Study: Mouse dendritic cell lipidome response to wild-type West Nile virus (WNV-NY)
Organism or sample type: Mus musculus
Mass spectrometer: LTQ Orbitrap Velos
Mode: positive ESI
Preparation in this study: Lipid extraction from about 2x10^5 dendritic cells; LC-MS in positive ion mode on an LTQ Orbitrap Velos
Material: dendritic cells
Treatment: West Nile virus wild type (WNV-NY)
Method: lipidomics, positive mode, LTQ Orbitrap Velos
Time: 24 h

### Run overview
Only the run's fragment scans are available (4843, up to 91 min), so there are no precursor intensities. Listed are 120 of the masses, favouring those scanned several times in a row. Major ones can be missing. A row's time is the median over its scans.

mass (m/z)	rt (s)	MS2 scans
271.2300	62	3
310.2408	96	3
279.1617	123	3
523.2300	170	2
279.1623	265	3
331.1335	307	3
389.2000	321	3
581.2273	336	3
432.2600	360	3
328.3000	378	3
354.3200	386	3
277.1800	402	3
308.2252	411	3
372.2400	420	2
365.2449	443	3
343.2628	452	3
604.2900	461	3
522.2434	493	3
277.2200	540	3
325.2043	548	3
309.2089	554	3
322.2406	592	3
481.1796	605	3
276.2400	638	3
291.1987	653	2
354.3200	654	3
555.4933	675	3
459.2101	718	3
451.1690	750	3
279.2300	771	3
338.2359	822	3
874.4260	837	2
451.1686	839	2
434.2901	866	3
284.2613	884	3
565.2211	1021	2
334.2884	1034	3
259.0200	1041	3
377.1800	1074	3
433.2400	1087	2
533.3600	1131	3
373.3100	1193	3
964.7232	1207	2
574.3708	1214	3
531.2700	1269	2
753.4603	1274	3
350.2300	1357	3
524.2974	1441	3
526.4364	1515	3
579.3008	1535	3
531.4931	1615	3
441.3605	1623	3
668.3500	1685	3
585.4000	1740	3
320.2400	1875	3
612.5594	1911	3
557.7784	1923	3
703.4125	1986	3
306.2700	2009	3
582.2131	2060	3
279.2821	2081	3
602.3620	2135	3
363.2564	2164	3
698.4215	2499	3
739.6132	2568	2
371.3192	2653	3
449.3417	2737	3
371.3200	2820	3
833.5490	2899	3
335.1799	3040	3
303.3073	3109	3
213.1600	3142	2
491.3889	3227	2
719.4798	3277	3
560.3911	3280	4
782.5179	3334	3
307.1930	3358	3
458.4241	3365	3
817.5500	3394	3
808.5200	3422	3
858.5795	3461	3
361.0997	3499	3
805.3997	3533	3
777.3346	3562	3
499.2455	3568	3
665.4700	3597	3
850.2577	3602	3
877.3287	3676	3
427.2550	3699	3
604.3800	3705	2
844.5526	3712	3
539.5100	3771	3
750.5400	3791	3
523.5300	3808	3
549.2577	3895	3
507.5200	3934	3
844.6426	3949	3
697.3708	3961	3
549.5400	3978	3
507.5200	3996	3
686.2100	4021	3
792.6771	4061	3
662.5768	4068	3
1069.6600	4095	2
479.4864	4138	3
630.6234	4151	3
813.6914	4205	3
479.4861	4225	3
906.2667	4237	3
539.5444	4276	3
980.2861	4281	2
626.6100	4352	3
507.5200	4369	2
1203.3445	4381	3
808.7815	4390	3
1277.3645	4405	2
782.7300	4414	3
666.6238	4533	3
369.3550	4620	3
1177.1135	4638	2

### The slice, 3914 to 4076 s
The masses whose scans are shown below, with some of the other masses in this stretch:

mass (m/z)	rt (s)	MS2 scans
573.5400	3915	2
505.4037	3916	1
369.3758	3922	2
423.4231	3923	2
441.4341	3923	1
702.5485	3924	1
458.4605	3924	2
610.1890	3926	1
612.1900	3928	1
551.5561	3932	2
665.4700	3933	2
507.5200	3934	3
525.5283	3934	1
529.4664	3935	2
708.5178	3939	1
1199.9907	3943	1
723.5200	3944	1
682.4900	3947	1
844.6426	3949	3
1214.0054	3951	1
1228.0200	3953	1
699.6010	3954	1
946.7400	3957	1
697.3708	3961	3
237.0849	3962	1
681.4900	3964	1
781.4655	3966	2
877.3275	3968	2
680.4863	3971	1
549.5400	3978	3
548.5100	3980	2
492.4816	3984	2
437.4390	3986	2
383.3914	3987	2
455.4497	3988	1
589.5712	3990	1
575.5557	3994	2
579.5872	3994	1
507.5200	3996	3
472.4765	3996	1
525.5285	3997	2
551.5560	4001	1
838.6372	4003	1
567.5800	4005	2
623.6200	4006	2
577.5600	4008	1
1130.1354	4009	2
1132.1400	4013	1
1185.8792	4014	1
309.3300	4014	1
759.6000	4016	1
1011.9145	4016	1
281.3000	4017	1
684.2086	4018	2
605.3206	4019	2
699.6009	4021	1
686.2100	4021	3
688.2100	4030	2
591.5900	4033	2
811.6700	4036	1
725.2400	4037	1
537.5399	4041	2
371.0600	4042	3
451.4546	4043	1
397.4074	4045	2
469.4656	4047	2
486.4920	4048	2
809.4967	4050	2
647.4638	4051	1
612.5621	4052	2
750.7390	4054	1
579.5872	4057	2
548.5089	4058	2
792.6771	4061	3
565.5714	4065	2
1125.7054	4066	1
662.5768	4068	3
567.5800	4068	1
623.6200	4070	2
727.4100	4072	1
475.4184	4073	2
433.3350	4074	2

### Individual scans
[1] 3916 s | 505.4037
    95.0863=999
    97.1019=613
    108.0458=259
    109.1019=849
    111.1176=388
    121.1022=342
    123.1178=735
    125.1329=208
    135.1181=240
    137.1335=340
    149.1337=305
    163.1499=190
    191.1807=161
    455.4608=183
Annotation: Candidate ion formulas, none certain: C30H53N2O4+, score 0.69. The first would be C30H52N2O4 as [M+H]+. If C30H53N2O4+: assigned product ions: 191.1807 C14H23+, 163.1499 C12H19+, 149.1337 C11H17+, 137.1335 C10H17+, 135.1181 C10H15+, 125.1329 C9H17+, 123.1178 C9H15+, 121.1022 C9H13+, 111.1176 C8H15+, 109.1019 C8H13+, 108.0458 C6H6NO+, 97.1019 C7H13+, 95.0863 C7H11+. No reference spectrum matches.

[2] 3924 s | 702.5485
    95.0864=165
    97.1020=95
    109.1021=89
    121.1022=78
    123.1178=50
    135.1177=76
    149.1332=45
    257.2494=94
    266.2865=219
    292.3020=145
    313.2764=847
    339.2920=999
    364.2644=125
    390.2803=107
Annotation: The ion is C39H77NO7P+.
Annotated peaks: 390.2803 C20H41NO4P+ | 364.2644 C18H39NO4P+ | 339.2920 C21H39O3+ | 313.2764 C19H37O3+ | 292.3020 C20H38N+ | 266.2865 C18H36N+ | 257.2494 C16H33O2+ | 149.1332 C11H17+ | 135.1177 C10H15+ | 123.1178 C9H15+ | 121.1022 C9H13+ | 109.1021 C8H13+ | 97.1020 C7H13+ | 95.0864 C7H11+

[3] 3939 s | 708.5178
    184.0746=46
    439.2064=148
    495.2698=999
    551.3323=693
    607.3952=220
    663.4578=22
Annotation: Candidate ion formulas, none certain: C44H71NO4P+, score 0.14. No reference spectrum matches.

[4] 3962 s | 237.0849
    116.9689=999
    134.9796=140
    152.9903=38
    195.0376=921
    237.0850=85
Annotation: Reads as calcium adduct ion (CaC8H21O3S+).

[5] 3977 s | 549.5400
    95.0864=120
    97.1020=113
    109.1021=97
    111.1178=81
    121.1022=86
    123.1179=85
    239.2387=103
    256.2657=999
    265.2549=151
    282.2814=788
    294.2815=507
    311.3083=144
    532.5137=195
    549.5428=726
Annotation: The ion is C35H69N2O2+. Class: Fatty Acyls.
Annotated peaks: 549.5428 C35H69N2O2+ (precursor) | 532.5137 C35H66NO2+ (loss of NH3) | 311.3083 C19H39N2O+ | 294.2815 C19H36NO+ | 282.2814 C18H36NO+ | 265.2549 C18H33O+ | 256.2657 C16H34NO+ | 239.2387 C16H31O+ | 123.1179 C9H15+ | 121.1022 C9H13+ | 111.1178 C8H15+ | 109.1021 C8H13+ | 97.1020 C7H13+ | 95.0864 C7H11+

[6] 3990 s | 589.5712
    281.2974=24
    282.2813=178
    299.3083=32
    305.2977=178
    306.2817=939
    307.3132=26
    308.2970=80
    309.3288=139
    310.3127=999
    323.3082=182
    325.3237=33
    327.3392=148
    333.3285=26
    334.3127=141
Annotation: The ion is C38H73N2O2+. Class: Fatty Acyls.
Annotated peaks: 334.3127 C22H40NO+ | 327.3392 C20H43N2O+ | 323.3082 C20H39N2O+ | 310.3127 C20H40NO+ | 309.3288 C20H41N2+ | 308.2970 C20H38NO+ | 306.2817 C20H36NO+ | 305.2977 C20H37N2+ | 282.2813 C18H36NO+

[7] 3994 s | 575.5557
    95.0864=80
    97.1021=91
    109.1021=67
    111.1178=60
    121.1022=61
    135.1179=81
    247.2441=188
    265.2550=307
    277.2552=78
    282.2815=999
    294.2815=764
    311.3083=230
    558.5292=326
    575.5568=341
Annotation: The ion is C37H71N2O2+.
Annotated peaks: 575.5568 C37H71N2O2+ (precursor) | 558.5292 C37H68NO2+ (loss of NH3) | 311.3083 C19H39N2O+ | 294.2815 C19H36NO+ | 282.2815 C18H36NO+ | 277.2552 C19H33O+ | 265.2550 C18H33O+ | 247.2441 C18H31+ | 135.1179 C10H15+ | 121.1022 C9H13+ | 111.1178 C8H15+ | 109.1021 C8H13+ | 97.1021 C7H13+ | 95.0864 C7H11+

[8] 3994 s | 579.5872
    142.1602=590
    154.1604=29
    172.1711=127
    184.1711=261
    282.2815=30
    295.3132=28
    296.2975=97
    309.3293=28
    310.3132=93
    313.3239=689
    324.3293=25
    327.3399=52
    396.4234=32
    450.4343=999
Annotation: Ion C37H75N2O2+, likely [M+H]+ of C37H74N2O2; structure open.
Annotated peaks: 450.4343 C29H56NO2+ (loss of C8H19N) | 327.3399 C20H43N2O+ | 313.3239 C19H41N2O+ | 310.3132 C20H40NO+ | 296.2975 C19H38NO+ | 184.1711 C11H22NO+ | 172.1711 C10H22NO+ | 142.1602 C9H20N+

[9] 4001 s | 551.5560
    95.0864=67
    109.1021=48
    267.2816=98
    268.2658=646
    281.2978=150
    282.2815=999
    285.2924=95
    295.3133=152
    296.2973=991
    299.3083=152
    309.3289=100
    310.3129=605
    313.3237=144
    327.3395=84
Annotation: [M+H]+ of C35H70N2O2; a weak lead is N-[2-(hexadecanoylamino)ethyl]heptadecanamide, CCCCCCCCCCCCCCCCC(=O)NCCNC(=O)CCCCCCCCCCCCCCC or something close to it. Class: Fatty Acyls.
Annotated peaks: 327.3395 C20H43N2O+ | 313.3237 C19H41N2O+ | 310.3129 C20H40NO+ | 309.3289 C20H41N2+ | 299.3083 C18H39N2O+ | 296.2973 C19H38NO+ | 295.3133 C19H39N2+ | 285.2924 C17H37N2O+ | 282.2815 C18H36NO+ | 281.2978 C18H37N2+ | 268.2658 C17H34NO+ | 267.2816 C17H35N2+ | 109.1021 C8H13+ | 95.0864 C7H11+
Possible structures for C35H70N2O2 [M+H]+ (probability): N-[2-(hexadecanoylamino)ethyl]heptadecanamide, CCCCCCCCCCCCCCCCC(=O)NCCNC(=O)CCCCCCCCCCCCCCC, p=34% | N-[3-(hexadecanoylamino)propyl]hexadecanamide, CCCCCCCCCCCCCCCC(=O)NCCCNC(=O)CCCCCCCCCCCCCCC, p=8% | other, p=58%

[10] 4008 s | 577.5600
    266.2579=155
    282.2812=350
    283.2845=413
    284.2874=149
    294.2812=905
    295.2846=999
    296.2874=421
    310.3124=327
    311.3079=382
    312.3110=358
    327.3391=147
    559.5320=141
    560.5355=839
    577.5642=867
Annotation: No confident formula. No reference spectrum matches.

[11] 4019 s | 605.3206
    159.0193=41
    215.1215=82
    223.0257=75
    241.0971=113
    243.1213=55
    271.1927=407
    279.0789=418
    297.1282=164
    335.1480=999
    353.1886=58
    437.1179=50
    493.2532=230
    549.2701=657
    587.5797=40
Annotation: The ion is C33H51O6P2+. This scan alone may not settle the call.

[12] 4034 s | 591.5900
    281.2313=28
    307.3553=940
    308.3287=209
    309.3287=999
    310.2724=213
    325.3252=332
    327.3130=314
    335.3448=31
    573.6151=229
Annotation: The ion is C38H75N2O2+. This scan alone may not settle the call.

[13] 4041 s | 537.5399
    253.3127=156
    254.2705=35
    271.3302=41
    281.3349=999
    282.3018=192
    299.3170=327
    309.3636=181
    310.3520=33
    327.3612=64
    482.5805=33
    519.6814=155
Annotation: The ion is C34H69N2O2+. This scan alone may not settle the call. Much of the strong signal is not assigned to this ion.

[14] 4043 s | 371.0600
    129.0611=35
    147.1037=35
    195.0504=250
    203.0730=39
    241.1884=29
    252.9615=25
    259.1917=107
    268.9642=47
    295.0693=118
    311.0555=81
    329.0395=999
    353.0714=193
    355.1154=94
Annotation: Best ion formula, uncertain: C17H13Cl2N6+.
Annotated peaks: 329.0395 C16H11Cl2N4+ (loss of CH2N2)

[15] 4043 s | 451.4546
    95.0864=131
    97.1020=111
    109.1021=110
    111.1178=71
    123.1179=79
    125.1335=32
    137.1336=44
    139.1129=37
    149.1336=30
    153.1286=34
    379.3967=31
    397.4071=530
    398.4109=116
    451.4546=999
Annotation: Best ion formula, uncertain: C30H59O2+. This ion alone may not settle the call.
Annotated peaks: 451.4546 C30H59O2+ (precursor) | 397.4071 C26H53O2+ (loss of C4H6) | 379.3967 C26H51O+ (loss of C4H8O) | 153.1286 C10H17O+ | 149.1336 C11H17+ | 139.1129 C9H15O+ | 137.1336 C10H17+ | 125.1335 C9H17+ | 123.1179 C9H15+ | 111.1178 C8H15+ | 109.1021 C8H13+ | 97.1020 C7H13+ | 95.0864 C7H11+

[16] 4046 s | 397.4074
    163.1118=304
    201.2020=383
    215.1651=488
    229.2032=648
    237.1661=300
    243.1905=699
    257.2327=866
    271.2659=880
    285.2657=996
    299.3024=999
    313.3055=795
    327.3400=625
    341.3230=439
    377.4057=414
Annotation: Best ion formula, uncertain: C26H53O2+. Much of the strong signal is not assigned to this ion.

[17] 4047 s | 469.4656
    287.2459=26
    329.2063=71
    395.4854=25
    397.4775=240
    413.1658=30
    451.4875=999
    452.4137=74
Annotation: Best ion formula, uncertain: C30H61O3+. This scan alone may not settle the call.

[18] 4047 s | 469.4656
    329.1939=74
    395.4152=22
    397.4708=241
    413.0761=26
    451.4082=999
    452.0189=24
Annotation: Best ion formula, uncertain: C30H61O3+. This scan alone may not settle the call.

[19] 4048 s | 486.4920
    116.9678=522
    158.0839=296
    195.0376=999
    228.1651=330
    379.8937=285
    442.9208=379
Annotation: Best ion formula, uncertain: C30H64NO3+. This scan alone may not settle the call.

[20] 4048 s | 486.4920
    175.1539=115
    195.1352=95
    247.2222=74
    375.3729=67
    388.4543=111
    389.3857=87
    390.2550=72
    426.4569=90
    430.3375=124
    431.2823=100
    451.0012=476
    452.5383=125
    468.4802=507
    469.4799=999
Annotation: Best ion formula, uncertain: C30H64NO3+.

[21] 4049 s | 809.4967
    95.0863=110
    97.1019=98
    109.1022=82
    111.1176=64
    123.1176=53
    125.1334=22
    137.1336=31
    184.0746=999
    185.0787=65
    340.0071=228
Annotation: Small ions: 123.1176 C9H15+, 111.1176 C8H15+, 109.1022 C8H13+, 97.1019 C7H13+, 95.0863 C7H11+. No confident formula. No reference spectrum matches.

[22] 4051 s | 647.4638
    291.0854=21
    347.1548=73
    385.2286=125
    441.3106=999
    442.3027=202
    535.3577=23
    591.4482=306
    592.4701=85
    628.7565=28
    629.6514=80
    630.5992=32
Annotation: The ion is C42H64O3P+. This scan alone may not settle the call.

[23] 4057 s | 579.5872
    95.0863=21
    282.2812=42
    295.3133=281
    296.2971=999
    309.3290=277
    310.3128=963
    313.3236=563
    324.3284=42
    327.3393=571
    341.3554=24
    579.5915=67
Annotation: [M+H]+ of C37H74N2O2; a weak lead is N-[2-(heptadecanoylamino)ethyl]octadecanamide, CCCCCCCCCCCCCCCCCC(=O)NCCNC(=O)CCCCCCCCCCCCCCCC or something close to it. Class: Fatty Acyls.
Annotated peaks: 579.5915 C37H75N2O2+ (precursor) | 327.3393 C20H43N2O+ | 324.3284 C21H42NO+ | 313.3236 C19H41N2O+ | 310.3128 C20H40NO+ | 309.3290 C20H41N2+ | 296.2971 C19H38NO+ | 295.3133 C19H39N2+ | 282.2812 C18H36NO+

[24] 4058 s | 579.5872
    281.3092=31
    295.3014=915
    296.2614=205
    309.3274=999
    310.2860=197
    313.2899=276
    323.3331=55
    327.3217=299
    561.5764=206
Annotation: The ion is C37H75N2O2+. This scan alone may not settle the call.

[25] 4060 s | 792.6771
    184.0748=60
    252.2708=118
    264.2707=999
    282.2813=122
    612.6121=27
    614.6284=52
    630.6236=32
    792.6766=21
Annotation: Likely the lipid HexCer 42:2;O2 (C48H91NO8, [M+H-H2O]+).
Annotated peaks: 792.6766 C48H90NO7+ (precursor) | 614.6284 C42H80NO+ (loss of C6H10O6) | 282.2813 C18H36NO+ | 264.2707 C18H34N+ | 252.2708 C17H34N+

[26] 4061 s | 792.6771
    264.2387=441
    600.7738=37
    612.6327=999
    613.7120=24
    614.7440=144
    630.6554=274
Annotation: Likely the lipid HexCer 42:2;O2 (C48H91NO8, [M+H-H2O]+). This scan alone may not settle the call.
Annotated peaks: 612.6327 C39H82NO3+ (loss of C9H8O4)

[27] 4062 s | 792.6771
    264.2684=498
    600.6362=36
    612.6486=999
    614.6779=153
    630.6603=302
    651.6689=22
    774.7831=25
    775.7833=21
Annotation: Likely the lipid HexCer 42:2;O2 (C48H91NO8, [M+H-H2O]+). This scan alone may not settle the call.
Annotated peaks: 630.6603 C43H84NO+ (loss of C5H6O6) | 612.6486 C43H82N+ (loss of C5H8O7)

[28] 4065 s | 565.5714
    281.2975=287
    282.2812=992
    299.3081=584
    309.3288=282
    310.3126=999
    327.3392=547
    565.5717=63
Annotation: [M+H]+ of C36H72N2O2; probably N-[2-(hexadecanoylamino)ethyl]octadecanamide, CCCCCCCCCCCCCCCCCC(=O)NCCNC(=O)CCCCCCCCCCCCCCC or a near isomer.
Annotated peaks: 565.5717 C36H73N2O2+ (precursor) | 327.3392 C20H43N2O+ | 310.3126 C20H40NO+ | 309.3288 C20H41N2+ | 299.3081 C18H39N2O+ | 282.2812 C18H36NO+ | 281.2975 C18H37N2+

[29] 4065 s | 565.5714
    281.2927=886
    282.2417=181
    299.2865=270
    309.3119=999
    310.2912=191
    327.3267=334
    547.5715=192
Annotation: The ion is C36H73N2O2+. This scan alone may not settle the call. Much of the strong signal is not assigned to this ion.

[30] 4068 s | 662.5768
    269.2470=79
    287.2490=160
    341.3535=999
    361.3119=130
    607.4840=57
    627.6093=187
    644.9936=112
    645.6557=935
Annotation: The ion is C41H76NO5+. This scan alone may not settle the call. Much of the strong signal is not assigned to this ion.

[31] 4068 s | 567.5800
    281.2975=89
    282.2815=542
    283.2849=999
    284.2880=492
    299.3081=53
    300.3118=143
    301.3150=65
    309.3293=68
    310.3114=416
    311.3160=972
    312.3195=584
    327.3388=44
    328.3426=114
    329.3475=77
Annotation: The ion is C36H73N2O2+. What was isolated is the M+2 isotope of that ion.

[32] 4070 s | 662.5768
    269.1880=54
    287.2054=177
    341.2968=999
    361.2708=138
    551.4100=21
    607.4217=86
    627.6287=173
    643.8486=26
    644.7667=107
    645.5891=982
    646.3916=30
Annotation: Best ion formula, uncertain: C41H76NO5+. Much of the strong signal is not assigned to this ion.

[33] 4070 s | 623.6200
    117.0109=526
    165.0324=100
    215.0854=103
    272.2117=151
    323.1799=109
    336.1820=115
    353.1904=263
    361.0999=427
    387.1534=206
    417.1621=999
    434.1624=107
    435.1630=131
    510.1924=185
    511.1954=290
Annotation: No confident formula. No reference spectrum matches.

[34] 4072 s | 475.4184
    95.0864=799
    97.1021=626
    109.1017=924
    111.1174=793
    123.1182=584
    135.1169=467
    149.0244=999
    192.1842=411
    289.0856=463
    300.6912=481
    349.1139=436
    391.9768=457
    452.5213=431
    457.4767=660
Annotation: The ion is C31H55O3+.

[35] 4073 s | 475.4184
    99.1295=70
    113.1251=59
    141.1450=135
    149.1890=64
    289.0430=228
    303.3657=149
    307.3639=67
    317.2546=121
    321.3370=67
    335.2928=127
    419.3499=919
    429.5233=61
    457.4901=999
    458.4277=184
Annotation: Best ion formula, uncertain: C31H55O3+. This scan alone may not settle the call.

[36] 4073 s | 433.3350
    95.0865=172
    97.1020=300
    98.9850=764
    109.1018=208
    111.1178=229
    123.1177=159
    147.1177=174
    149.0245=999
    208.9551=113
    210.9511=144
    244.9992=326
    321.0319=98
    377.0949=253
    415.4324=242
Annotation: Best ion formula, uncertain: C27H45O4+.
Annotated peaks: 149.0245 C8H5O3+ | 147.1177 C11H15+ | 123.1177 C9H15+ | 111.1178 C8H15+ | 109.1018 C8H13+ | 97.1020 C7H13+ | 95.0865 C7H11+

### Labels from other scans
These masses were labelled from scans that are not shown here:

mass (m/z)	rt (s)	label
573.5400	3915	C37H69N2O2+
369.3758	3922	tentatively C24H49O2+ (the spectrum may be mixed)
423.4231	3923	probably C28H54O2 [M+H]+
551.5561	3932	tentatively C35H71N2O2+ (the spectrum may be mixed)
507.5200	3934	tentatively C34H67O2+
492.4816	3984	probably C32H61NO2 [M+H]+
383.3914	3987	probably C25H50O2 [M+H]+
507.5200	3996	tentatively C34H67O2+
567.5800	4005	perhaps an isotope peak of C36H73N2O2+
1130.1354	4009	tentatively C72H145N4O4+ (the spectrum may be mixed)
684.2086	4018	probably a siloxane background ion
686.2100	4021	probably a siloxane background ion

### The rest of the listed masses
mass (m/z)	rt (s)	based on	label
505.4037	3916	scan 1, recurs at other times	unassigned (perhaps background, or a peak's tail)
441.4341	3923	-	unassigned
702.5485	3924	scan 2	C39H77NO7P+
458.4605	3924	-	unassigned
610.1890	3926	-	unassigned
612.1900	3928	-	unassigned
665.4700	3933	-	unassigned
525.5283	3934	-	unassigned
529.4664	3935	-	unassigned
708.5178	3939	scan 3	unassigned
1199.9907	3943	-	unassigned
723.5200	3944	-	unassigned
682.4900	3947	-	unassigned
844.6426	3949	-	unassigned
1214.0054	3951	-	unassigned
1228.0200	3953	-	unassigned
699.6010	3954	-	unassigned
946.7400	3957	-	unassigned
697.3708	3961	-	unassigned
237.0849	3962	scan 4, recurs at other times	probably a calcium adduct ion (perhaps background, or a peak's tail)
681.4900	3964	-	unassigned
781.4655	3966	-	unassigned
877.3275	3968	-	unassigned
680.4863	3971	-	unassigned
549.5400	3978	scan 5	C35H69N2O2+
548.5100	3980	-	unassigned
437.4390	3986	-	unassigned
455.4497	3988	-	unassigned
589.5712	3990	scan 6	C38H73N2O2+
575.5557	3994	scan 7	C37H71N2O2+
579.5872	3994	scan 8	probably C37H74N2O2 [M+H]+
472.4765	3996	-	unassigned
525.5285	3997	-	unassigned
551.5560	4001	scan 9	tentatively N-[2-(hexadecanoylamino)ethyl]heptadecanamide or an isomer, C35H70N2O2 [M+H]+, usually a lab contaminant
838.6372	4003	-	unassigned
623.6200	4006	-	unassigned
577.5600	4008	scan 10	unassigned
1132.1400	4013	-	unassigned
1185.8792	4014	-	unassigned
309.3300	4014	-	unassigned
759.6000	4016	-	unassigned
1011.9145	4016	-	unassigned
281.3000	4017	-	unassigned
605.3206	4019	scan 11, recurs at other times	probably C33H51O6P2+ (perhaps background, or a peak's tail)
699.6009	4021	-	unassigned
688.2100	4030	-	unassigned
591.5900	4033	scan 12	probably C38H75N2O2+
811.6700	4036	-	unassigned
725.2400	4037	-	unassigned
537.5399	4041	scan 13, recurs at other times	probably C34H69N2O2+ (the spectrum may be mixed) (perhaps background, or a peak's tail)
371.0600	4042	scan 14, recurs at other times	tentatively C17H13Cl2N6+ (perhaps background, or a peak's tail)
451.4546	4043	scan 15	tentatively C30H59O2+
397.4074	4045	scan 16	tentatively C26H53O2+ (the spectrum may be mixed)
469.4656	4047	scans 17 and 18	tentatively C30H61O3+
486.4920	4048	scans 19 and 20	tentatively C30H64NO3+
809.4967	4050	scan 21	unassigned
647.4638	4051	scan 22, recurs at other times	probably C42H64O3P+ (perhaps background, or a peak's tail)
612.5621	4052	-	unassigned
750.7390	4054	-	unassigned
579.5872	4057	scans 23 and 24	tentatively N-[2-(heptadecanoylamino)ethyl]octadecanamide or an isomer, C37H74N2O2 [M+H]+, usually a lab contaminant
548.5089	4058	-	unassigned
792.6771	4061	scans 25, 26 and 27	likely HexCer 42:2;O2, C48H91NO8 [M+H-H2O]+
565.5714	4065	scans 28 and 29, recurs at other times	likely N-[2-(hexadecanoylamino)ethyl]octadecanamide or an isomer, C36H72N2O2 [M+H]+, usually a lab contaminant (perhaps background, or a peak's tail)
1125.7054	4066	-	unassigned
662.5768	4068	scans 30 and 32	probably C41H76NO5+ (the spectrum may be mixed)
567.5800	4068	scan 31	perhaps an isotope peak of C36H73N2O2+
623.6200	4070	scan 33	unassigned
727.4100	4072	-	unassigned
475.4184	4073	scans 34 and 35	probably C31H55O3+
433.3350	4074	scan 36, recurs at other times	tentatively C27H45O4+ (perhaps background, or a peak's tail)